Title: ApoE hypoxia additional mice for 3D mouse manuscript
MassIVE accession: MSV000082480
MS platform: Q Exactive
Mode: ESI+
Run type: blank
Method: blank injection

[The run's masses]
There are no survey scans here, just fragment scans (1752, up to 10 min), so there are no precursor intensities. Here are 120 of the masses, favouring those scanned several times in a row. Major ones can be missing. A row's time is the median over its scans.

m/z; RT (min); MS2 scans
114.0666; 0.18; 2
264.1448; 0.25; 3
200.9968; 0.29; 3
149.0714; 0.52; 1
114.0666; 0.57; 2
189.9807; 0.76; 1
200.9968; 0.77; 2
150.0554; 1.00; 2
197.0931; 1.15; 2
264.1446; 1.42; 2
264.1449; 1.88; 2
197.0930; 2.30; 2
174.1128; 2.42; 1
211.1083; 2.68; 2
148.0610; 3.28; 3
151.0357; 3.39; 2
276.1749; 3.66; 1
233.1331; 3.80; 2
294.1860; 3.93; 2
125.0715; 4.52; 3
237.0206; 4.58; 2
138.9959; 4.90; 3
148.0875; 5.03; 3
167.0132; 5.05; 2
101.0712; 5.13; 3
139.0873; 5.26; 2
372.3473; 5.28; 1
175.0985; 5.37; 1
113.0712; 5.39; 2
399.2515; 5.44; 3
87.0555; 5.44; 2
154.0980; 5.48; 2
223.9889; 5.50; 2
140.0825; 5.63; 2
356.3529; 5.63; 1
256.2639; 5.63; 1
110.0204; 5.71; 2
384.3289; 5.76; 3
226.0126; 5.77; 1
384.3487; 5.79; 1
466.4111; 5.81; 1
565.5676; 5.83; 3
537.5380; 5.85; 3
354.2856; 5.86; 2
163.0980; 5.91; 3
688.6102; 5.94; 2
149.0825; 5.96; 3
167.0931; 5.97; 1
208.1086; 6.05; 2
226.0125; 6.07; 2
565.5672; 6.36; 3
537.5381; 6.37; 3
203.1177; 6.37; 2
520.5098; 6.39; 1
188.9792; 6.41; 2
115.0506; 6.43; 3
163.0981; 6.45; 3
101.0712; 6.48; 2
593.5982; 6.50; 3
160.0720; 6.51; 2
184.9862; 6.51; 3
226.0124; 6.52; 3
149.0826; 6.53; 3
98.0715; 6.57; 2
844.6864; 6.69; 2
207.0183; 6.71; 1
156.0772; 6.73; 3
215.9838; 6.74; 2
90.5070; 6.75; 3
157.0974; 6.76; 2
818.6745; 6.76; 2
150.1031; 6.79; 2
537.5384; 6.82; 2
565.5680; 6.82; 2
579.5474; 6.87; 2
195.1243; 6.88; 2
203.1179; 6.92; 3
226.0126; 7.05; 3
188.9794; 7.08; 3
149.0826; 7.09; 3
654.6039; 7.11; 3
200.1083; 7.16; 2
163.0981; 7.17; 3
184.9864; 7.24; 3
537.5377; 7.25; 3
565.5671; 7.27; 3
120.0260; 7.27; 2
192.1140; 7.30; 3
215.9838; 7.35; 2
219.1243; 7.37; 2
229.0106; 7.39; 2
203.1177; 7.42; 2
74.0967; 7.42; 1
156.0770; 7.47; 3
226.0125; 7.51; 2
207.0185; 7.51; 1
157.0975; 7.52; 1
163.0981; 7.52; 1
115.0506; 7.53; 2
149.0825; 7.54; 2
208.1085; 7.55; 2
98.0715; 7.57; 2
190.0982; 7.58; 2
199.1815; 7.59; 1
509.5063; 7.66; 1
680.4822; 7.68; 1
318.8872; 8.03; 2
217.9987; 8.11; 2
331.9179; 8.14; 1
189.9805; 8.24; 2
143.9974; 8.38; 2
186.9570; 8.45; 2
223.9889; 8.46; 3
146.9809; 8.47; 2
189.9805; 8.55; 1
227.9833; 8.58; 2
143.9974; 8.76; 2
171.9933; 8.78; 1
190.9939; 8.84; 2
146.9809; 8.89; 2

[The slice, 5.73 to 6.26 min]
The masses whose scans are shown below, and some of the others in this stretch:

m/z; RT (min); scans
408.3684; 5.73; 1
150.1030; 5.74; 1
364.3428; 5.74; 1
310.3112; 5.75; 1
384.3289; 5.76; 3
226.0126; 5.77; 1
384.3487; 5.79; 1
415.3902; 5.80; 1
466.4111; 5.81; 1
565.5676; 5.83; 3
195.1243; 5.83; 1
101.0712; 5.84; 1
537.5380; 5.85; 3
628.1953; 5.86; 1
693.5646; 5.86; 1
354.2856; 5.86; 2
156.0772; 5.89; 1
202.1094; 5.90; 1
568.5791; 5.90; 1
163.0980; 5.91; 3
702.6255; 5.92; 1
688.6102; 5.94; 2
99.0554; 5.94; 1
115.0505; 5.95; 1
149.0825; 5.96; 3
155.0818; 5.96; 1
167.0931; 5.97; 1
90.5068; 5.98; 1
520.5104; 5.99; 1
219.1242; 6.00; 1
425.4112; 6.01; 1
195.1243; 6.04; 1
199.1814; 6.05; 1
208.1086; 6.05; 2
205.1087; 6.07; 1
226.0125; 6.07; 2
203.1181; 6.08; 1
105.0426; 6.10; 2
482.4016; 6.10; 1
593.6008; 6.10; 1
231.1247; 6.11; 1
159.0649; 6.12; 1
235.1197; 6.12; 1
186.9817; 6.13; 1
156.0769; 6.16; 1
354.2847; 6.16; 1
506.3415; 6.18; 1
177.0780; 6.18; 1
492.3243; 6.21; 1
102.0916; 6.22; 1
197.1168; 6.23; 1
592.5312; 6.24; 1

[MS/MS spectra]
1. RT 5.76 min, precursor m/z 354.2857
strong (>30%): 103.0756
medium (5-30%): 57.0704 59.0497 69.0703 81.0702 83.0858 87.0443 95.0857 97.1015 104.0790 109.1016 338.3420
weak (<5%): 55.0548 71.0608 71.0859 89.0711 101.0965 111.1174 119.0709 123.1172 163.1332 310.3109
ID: Likely formula C17H36O6 ([M+NH4]+, ion C17H40NO6+). Estimated probability 0.81.
Assigned peaks:
55.0548 C4H7+
57.0704 C4H9+
59.0497 C3H7O+
69.0703 C5H9+
71.0859 C5H11+
81.0702 C6H9+
83.0858 C6H11+
87.0443 C4H7O2+
95.0857 C7H11+
97.1015 C7H13+
101.0965 C6H13O+
103.0756 C5H11O2+
109.1016 C8H13+
111.1174 C8H15+
123.1172 C9H15+
Ranked candidates for C17H36O6 [M+NH4]+:
0.34 CCCCOCCOCCOCOCCOCCOCCCC
0.05 CC(C)COCCOCCOCOCCOCCOCC(C)C
0.61 something else

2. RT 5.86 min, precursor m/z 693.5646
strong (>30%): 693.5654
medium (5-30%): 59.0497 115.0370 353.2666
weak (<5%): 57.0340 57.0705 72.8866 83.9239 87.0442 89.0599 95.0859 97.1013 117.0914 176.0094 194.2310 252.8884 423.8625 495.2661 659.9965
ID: Likely formula C40H78O7 ([M+Na]+, ion C40H78NaO7+). Estimated probability 0.85. Class: Glycerolipids. This ion alone may not settle the call.
Assigned peaks:
57.0340 C3H5O+
57.0705 C4H9+
59.0497 C3H7O+
87.0442 C4H7O2+
95.0859 C7H11+
97.1013 C7H13+
115.0370 C3H8NaO3+
117.0914 C6H13O2+
353.2666 C19H38NaO4+
693.5654 precursor

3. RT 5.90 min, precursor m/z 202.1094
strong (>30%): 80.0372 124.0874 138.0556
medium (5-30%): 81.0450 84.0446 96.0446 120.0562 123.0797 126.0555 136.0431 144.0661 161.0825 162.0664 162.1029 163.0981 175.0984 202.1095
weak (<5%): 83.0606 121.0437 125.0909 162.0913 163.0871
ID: Best ion formula, uncertain: C10H12N5+. The call may need more than this one scan. Estimated probability 0.78.
Assigned peaks:
80.0372 C4H4N2+•
81.0450 C4H5N2+
120.0562 C6H6N3+ loss of C4H6N2
124.0874 C6H10N3+ loss of C4H2N2
161.0825 C8H9N4+ loss of C2H3N
162.1029 C9H12N3+ loss of CN2
163.0981 C8H11N4+ loss of C2HN
175.0984 C9H11N4+ loss of HCN
202.1095 precursor
Ranked candidates for C10H13N5O [M+H-H2O]+:
0.15 Zeatin, CC(=CCNc1nc[nH]c2ncnc1-2)CO
0.85 something else

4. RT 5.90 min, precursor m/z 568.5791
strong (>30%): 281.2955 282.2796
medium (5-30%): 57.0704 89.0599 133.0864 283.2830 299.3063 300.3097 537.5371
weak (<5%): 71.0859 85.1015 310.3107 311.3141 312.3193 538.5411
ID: Tentatively N-[2-(hexadecanoylamino)ethyl]heptadecanamide, CCCCCCCCCCCCCCCCC(=O)NCCNC(=O)CCCCCCCCCCCCCCC or a related isomer (C35H70N2O2, [M+NH4]+). Estimated probability 0.59.
Assigned peaks:
57.0704 C4H9+
71.0859 C5H11+
85.1015 C6H13+
281.2955 C18H37N2+
282.2796 C18H36NO+
299.3063 C18H39N2O+
537.5371 C34H69N2O2+ loss of CH5N

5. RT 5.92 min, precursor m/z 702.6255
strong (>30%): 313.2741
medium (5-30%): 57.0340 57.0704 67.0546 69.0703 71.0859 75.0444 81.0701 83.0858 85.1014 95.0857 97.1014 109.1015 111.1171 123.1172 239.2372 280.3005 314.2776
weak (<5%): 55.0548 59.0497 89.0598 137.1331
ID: Likely formula C41H80O7 ([M+NH4]+, ion C41H84NO7+). Estimated probability 0.72.
Assigned peaks:
57.0340 C3H5O+
57.0704 C4H9+
67.0546 C5H7+
69.0703 C5H9+
71.0859 C5H11+
75.0444 C3H7O2+
81.0701 C6H9+
83.0858 C6H11+
85.1014 C6H13+
95.0857 C7H11+
97.1014 C7H13+
109.1015 C8H13+
111.1171 C8H15+
123.1172 C9H15+
239.2372 C16H31O+
280.3005 C19H38N+
313.2741 C19H37O3+

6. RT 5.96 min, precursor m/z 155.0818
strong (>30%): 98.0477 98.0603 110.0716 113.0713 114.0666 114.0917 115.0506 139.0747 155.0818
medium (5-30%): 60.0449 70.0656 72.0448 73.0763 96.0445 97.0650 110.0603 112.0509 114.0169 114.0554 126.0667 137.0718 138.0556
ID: Best ion formula, uncertain: C7H11N2O2+. Estimated probability 0.78.
Assigned peaks:
60.0449 C2H6NO+ loss of C5H5NO
70.0656 C4H8N+ loss of C3H3NO2
72.0448 C3H6NO+ loss of C4H5NO
73.0763 C3H9N2+ loss of C4H2O2
96.0445 C5H6NO+ loss of C2H5NO
97.0650 C6H9O+ loss of CH2N2O
98.0603 C5H8NO+ loss of C2H3NO
110.0603 C6H8NO+ loss of CH3NO
113.0713 C5H9N2O+ loss of C2H2O
114.0554 C5H8NO2+ loss of C2H3N
115.0506 C4H7N2O2+ loss of C3H4
137.0718 C7H9N2O+ loss of H2O
138.0556 C7H8NO2+ loss of NH3
155.0818 precursor

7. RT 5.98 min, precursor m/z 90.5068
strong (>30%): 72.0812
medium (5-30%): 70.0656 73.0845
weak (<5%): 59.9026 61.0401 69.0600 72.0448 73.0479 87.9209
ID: Unassigned.

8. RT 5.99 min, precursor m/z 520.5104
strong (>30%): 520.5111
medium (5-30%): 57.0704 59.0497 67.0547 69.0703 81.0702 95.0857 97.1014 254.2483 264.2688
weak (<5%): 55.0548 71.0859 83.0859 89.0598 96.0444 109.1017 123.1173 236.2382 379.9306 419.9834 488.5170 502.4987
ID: Lipid: Cer 34:1;O2 (C34H67NO3, [M+H-H2O]+).
Assigned peaks:
55.0548 C4H7+
57.0704 C4H9+
59.0497 C3H7O+
67.0547 C5H7+
69.0703 C5H9+
71.0859 C5H11+
81.0702 C6H9+
83.0859 C6H11+
95.0857 C7H11+
96.0444 C5H6NO+
97.1014 C7H13+
109.1017 C8H13+
123.1173 C9H15+
236.2382 C16H30N+
254.2483 C16H32NO+
264.2688 C18H34N+
502.4987 C34H64NO+ loss of H2O
520.5111 precursor

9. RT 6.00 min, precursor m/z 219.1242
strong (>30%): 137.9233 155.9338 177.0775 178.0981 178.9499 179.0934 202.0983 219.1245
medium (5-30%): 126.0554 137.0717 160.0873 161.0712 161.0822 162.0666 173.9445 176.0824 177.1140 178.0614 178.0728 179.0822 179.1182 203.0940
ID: Best ion formula, uncertain: C11H15N4O+. The call may need more than this one scan. Estimated probability 0.81.
Assigned peaks:
137.0717 C7H9N2O+ loss of C4H6N2
160.0873 C9H10N3+ loss of C2H5NO
161.0712 C9H9N2O+ loss of C2H6N2
161.0822 C8H9N4+ loss of C3H6O
162.0666 C8H8N3O+ loss of C3H7N
176.0824 C9H10N3O+ loss of C2H5N
177.0775 C8H9N4O+ loss of C3H6
178.0981 C9H12N3O+ loss of C2H3N
179.0934 C8H11N4O+ loss of C3H4
179.1182 C10H15N2O+ loss of CN2
202.0983 C11H12N3O+ loss of NH3
203.0940 C10H11N4O+ loss of CH4
219.1245 precursor

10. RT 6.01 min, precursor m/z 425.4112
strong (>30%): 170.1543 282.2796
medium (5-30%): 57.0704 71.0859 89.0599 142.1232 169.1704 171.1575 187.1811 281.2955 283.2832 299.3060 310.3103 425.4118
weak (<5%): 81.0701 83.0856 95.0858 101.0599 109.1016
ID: Likely formula C26H52N2O2 ([M+H]+, ion C26H53N2O2+). Estimated probability 0.97.
Assigned peaks:
57.0704 C4H9+
71.0859 C5H11+
142.1232 C8H16NO+
169.1704 C10H21N2+
170.1543 C10H20NO+
187.1811 C10H23N2O+
281.2955 C18H37N2+
282.2796 C18H36NO+
299.3060 C18H39N2O+
310.3103 C20H40NO+
425.4118 precursor
Ranked candidates for C26H52N2O2 [M+H]+:
0.20 CCCCCCCCCCCCCCCC(=O)NCCNC(=O)CCCCCCC (in silico)
0.80 something else

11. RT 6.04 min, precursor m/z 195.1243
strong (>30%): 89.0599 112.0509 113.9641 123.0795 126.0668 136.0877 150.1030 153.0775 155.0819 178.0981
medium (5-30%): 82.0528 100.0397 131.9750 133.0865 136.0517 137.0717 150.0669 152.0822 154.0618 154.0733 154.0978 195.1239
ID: Ion formula C9H15N4O+; adduct and structure open. This ion alone may not settle the call. Estimated probability 0.91.
Assigned peaks:
112.0509 C4H6N3O+ loss of C5H9N
123.0795 C6H9N3+•
126.0668 C5H8N3O+ loss of C4H7N
136.0517 C6H6N3O+ loss of C3H9N
136.0877 C7H10N3+ loss of C2H5NO
137.0717 C7H9N2O+ loss of C2H6N2
150.0669 C7H8N3O+ loss of C2H7N
150.1030 C8H12N3+ loss of CH3NO
152.0822 C7H10N3O+ loss of C2H5N
153.0775 C6H9N4O+ loss of C3H6
154.0978 C7H12N3O+ loss of C2H3N
178.0981 C9H12N3O+ loss of NH3
195.1239 precursor

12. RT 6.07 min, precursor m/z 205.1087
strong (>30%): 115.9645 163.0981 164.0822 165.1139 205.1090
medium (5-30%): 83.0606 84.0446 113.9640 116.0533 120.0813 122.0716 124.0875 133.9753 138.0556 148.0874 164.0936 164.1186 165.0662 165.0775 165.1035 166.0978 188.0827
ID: Mass differences fit NH3 to 188.0827, C2H2O to 163.0981. Small ions: 165.1139 C8H13N4+, 164.0936 C7H10N5+, 148.0874 C8H10N3+, 138.0556 C7H8NO2+, 124.0875 C6H10N3+, 122.0716 C6H8N3+, 120.0813 C8H10N+, 84.0446 C4H6NO+, 83.0606 C4H7N2+.

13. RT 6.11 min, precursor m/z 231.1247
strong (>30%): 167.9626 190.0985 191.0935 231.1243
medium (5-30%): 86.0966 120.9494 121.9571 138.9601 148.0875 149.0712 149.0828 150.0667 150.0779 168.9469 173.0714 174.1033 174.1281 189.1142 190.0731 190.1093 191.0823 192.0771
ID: Best ion formula, uncertain: C12H15N4O+. The call may need more than this one scan. Estimated probability 0.83.
Assigned peaks:
148.0875 C8H10N3+ loss of C4H5NO
149.0712 C8H9N2O+ loss of C4H6N2
149.0828 C7H9N4+ loss of C5H6O
150.0667 C7H8N3O+ loss of C5H7N
173.0714 C10H9N2O+ loss of C2H6N2
174.1033 C10H12N3+ loss of C2H3NO
189.1142 C10H13N4+ loss of C2H2O
190.0985 C10H12N3O+ loss of C2H3N
191.0935 C9H11N4O+ loss of C3H4
231.1243 precursor

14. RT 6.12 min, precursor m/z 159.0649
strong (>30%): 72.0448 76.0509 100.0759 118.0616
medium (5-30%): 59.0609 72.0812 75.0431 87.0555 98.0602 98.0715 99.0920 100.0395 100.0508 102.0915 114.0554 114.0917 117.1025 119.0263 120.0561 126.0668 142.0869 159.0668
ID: Small ions: 126.0668 C5H8N3O+, 120.0561 C6H6N3+, 114.0554 C5H8NO2+, 100.0508 C3H6N3O+, 100.0395 C4H6NO2+, 98.0715 C4H8N3+, 98.0602 C5H8NO+, 87.0555 C3H7N2O+.

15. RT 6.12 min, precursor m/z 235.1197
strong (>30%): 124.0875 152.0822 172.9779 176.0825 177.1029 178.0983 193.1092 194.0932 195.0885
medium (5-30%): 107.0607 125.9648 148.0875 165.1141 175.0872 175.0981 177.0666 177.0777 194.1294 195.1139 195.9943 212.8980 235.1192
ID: Best ion formula, uncertain: C11H15N4O2+. The call may need more than this one scan. Estimated probability 0.60.
Assigned peaks:
107.0607 C6H7N2+
124.0875 C6H10N3+
148.0875 C8H10N3+ loss of C3H5NO2
152.0822 C7H10N3O+ loss of C4H5NO
165.1141 C8H13N4+ loss of C3H2O2
175.0872 C10H11N2O+ loss of CH4N2O
175.0981 C9H11N4+ loss of C2H4O2
176.0825 C9H10N3O+ loss of C2H5NO
177.0666 C9H9N2O2+ loss of C2H6N2
177.0777 C8H9N4O+ loss of C3H6O
177.1029 C10H13N2O+ loss of CH2N2O
178.0983 C9H12N3O+ loss of C2H3NO
193.1092 C9H13N4O+ loss of C2H2O
194.0932 C9H12N3O2+ loss of C2H3N
195.0885 C8H11N4O2+ loss of C3H4
195.1139 C10H15N2O2+ loss of CN2
235.1192 precursor

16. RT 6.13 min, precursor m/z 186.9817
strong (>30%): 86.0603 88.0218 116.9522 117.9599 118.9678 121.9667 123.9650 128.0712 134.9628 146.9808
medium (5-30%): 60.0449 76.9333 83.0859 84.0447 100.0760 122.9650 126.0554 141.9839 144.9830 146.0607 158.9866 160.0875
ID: Mass differences fit CO to 158.9866, CH2O2 + H2O to 122.9650.

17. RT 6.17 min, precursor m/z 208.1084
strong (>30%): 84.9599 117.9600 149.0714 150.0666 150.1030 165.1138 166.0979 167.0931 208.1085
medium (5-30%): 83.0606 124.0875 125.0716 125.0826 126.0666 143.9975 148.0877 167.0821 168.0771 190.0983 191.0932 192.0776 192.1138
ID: Best ion formula, uncertain: C10H14N3O2+. The call may need more than this one scan. Estimated probability 0.83.
Assigned peaks:
83.0606 C4H7N2+
124.0875 C6H10N3+ loss of C4H4O2
125.0716 C6H9N2O+ loss of C4H5NO
126.0666 C5H8N3O+ loss of C5H6O
148.0877 C8H10N3+ loss of C2H4O2
149.0714 C8H9N2O+ loss of C2H5NO
150.0666 C7H8N3O+ loss of C3H6O
150.1030 C8H12N3+ loss of C2H2O2
166.0979 C8H12N3O+ loss of C2H2O
167.0821 C8H11N2O2+ loss of C2H3N
168.0771 C7H10N3O2+ loss of C3H4
190.0983 C10H12N3O+ loss of H2O
192.0776 C9H10N3O2+ loss of CH4
208.1085 precursor

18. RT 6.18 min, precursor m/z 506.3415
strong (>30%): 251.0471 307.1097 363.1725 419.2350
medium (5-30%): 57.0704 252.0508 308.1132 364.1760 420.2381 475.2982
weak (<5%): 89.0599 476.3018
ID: Mass differences fit CH5N to 475.2982. Candidate ion formulas, none certain: C29H49NO4P+, score 0.66. The first would be C29H48NO4P as [M+H]+. Under C29H49NO4P+: peaks explained: 475.2982 C28H44O4P+, 419.2350 C24H36O4P+, 363.1725 C20H28O4P+, 307.1097 C16H20O4P+, 251.0471 C12H12O4P+, 57.0704 C4H9+.

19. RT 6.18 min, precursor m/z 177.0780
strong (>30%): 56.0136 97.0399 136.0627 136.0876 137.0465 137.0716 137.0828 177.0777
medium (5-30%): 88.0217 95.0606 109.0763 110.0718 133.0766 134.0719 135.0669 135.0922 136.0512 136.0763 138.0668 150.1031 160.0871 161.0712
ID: Best ion formula, uncertain: C8H9N4O+. The call may need more than this one scan. Estimated probability 0.77.
Assigned peaks:
56.0136 C2H2NO+
95.0606 C5H7N2+ loss of C3H2N2O
97.0399 C4H5N2O+ loss of C4H4N2
109.0763 C6H9N2+ loss of C2N2O
110.0718 C5H8N3+ loss of C3HNO
134.0719 C7H8N3+ loss of HNCO
135.0669 C6H7N4+ loss of C2H2O
136.0512 C6H6N3O+ loss of C2H3N
136.0627 C7H8N2O+•
137.0465 C5H5N4O+ loss of C3H4
137.0716 C7H9N2O+ loss of CN2
138.0668 C6H8N3O+ loss of C2HN
177.0777 precursor

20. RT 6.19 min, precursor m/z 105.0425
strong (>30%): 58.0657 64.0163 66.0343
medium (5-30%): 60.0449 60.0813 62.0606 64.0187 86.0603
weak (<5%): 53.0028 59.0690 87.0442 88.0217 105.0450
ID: Ion formula C4H6N2Na+; adduct and structure open. This ion alone may not settle the call.

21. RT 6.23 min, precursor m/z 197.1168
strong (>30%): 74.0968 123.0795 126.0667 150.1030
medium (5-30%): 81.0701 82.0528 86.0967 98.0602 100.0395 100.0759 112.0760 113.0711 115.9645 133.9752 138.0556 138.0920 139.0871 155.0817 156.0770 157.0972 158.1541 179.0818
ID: Small ions: 156.0770 C6H10N3O2+, 150.1030 C8H12N3+, 139.0871 C7H11N2O+, 138.0920 C8H12NO+, 138.0556 C7H8NO2+, 126.0667 C5H8N3O+, 86.0967 C5H12N+, 81.0701 C6H9+, 74.0968 C4H12N+.

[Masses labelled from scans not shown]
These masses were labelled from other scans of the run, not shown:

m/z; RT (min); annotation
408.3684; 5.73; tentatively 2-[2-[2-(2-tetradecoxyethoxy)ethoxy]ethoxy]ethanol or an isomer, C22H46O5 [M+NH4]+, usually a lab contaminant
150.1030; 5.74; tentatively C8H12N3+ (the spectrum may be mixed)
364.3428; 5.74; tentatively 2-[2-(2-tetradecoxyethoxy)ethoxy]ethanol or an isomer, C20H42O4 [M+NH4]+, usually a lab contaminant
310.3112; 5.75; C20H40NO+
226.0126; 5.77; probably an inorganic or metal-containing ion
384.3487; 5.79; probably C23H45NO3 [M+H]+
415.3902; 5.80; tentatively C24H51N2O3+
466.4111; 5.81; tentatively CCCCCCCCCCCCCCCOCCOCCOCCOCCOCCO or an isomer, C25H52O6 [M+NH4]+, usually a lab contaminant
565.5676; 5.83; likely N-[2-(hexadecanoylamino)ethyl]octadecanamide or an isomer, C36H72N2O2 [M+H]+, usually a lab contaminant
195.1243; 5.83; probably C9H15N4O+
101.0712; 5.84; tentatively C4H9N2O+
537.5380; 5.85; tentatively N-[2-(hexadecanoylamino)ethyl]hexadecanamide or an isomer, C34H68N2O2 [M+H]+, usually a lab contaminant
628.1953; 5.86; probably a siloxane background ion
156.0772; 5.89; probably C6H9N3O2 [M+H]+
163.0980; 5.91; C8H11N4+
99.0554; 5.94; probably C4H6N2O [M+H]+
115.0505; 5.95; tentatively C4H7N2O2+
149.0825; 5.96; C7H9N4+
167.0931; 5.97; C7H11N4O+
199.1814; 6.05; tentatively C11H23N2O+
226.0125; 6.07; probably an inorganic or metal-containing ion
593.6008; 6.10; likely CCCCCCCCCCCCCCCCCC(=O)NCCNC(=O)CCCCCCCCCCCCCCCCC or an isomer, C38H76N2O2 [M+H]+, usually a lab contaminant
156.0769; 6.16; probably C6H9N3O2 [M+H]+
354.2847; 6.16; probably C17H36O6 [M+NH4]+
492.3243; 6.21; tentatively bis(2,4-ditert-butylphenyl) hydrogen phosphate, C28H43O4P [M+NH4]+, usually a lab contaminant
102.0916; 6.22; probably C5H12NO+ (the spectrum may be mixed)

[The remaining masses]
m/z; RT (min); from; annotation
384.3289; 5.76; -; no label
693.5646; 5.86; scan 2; probably C40H78O7 [M+Na]+
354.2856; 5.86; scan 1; probably C17H36O6 [M+NH4]+
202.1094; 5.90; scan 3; tentatively C10H12N5+
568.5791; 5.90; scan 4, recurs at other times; tentatively N-[2-(hexadecanoylamino)ethyl]heptadecanamide or an isomer, C35H70N2O2 [M+NH4]+, usually a lab contaminant (perhaps background, or a peak's tail)
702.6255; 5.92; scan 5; probably C41H80O7 [M+NH4]+
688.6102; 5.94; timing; probably [M+NH4]+ of the molecule that gives 693.5646 (C40H78O7)
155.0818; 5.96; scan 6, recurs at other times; tentatively C7H11N2O2+ (perhaps background, or a peak's tail)
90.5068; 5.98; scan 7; no label
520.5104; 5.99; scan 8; Cer 34:1;O2, C34H67NO3 [M+H-H2O]+
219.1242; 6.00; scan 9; tentatively C11H15N4O+
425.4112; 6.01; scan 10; probably C26H52N2O2 [M+H]+
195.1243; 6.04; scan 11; probably C9H15N4O+
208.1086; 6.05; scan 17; tentatively C10H14N3O2+
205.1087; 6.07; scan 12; no label
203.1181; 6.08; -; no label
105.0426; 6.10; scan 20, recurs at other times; probably C4H6N2Na+ (perhaps background, or a peak's tail)
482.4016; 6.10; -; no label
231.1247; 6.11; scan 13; tentatively C12H15N4O+
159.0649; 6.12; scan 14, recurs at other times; no label (perhaps background, or a peak's tail)
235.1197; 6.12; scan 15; tentatively C11H15N4O2+
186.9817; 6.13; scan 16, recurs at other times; no label (perhaps background, or a peak's tail)
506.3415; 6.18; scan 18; no label
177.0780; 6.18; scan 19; tentatively C8H9N4O+
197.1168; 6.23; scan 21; no label
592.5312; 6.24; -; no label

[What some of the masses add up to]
- At 5.86 min, 2 masses probably come from one molecule, C40H78O7: 693.5646 [M+Na]+ and 688.6102 [M+NH4]+.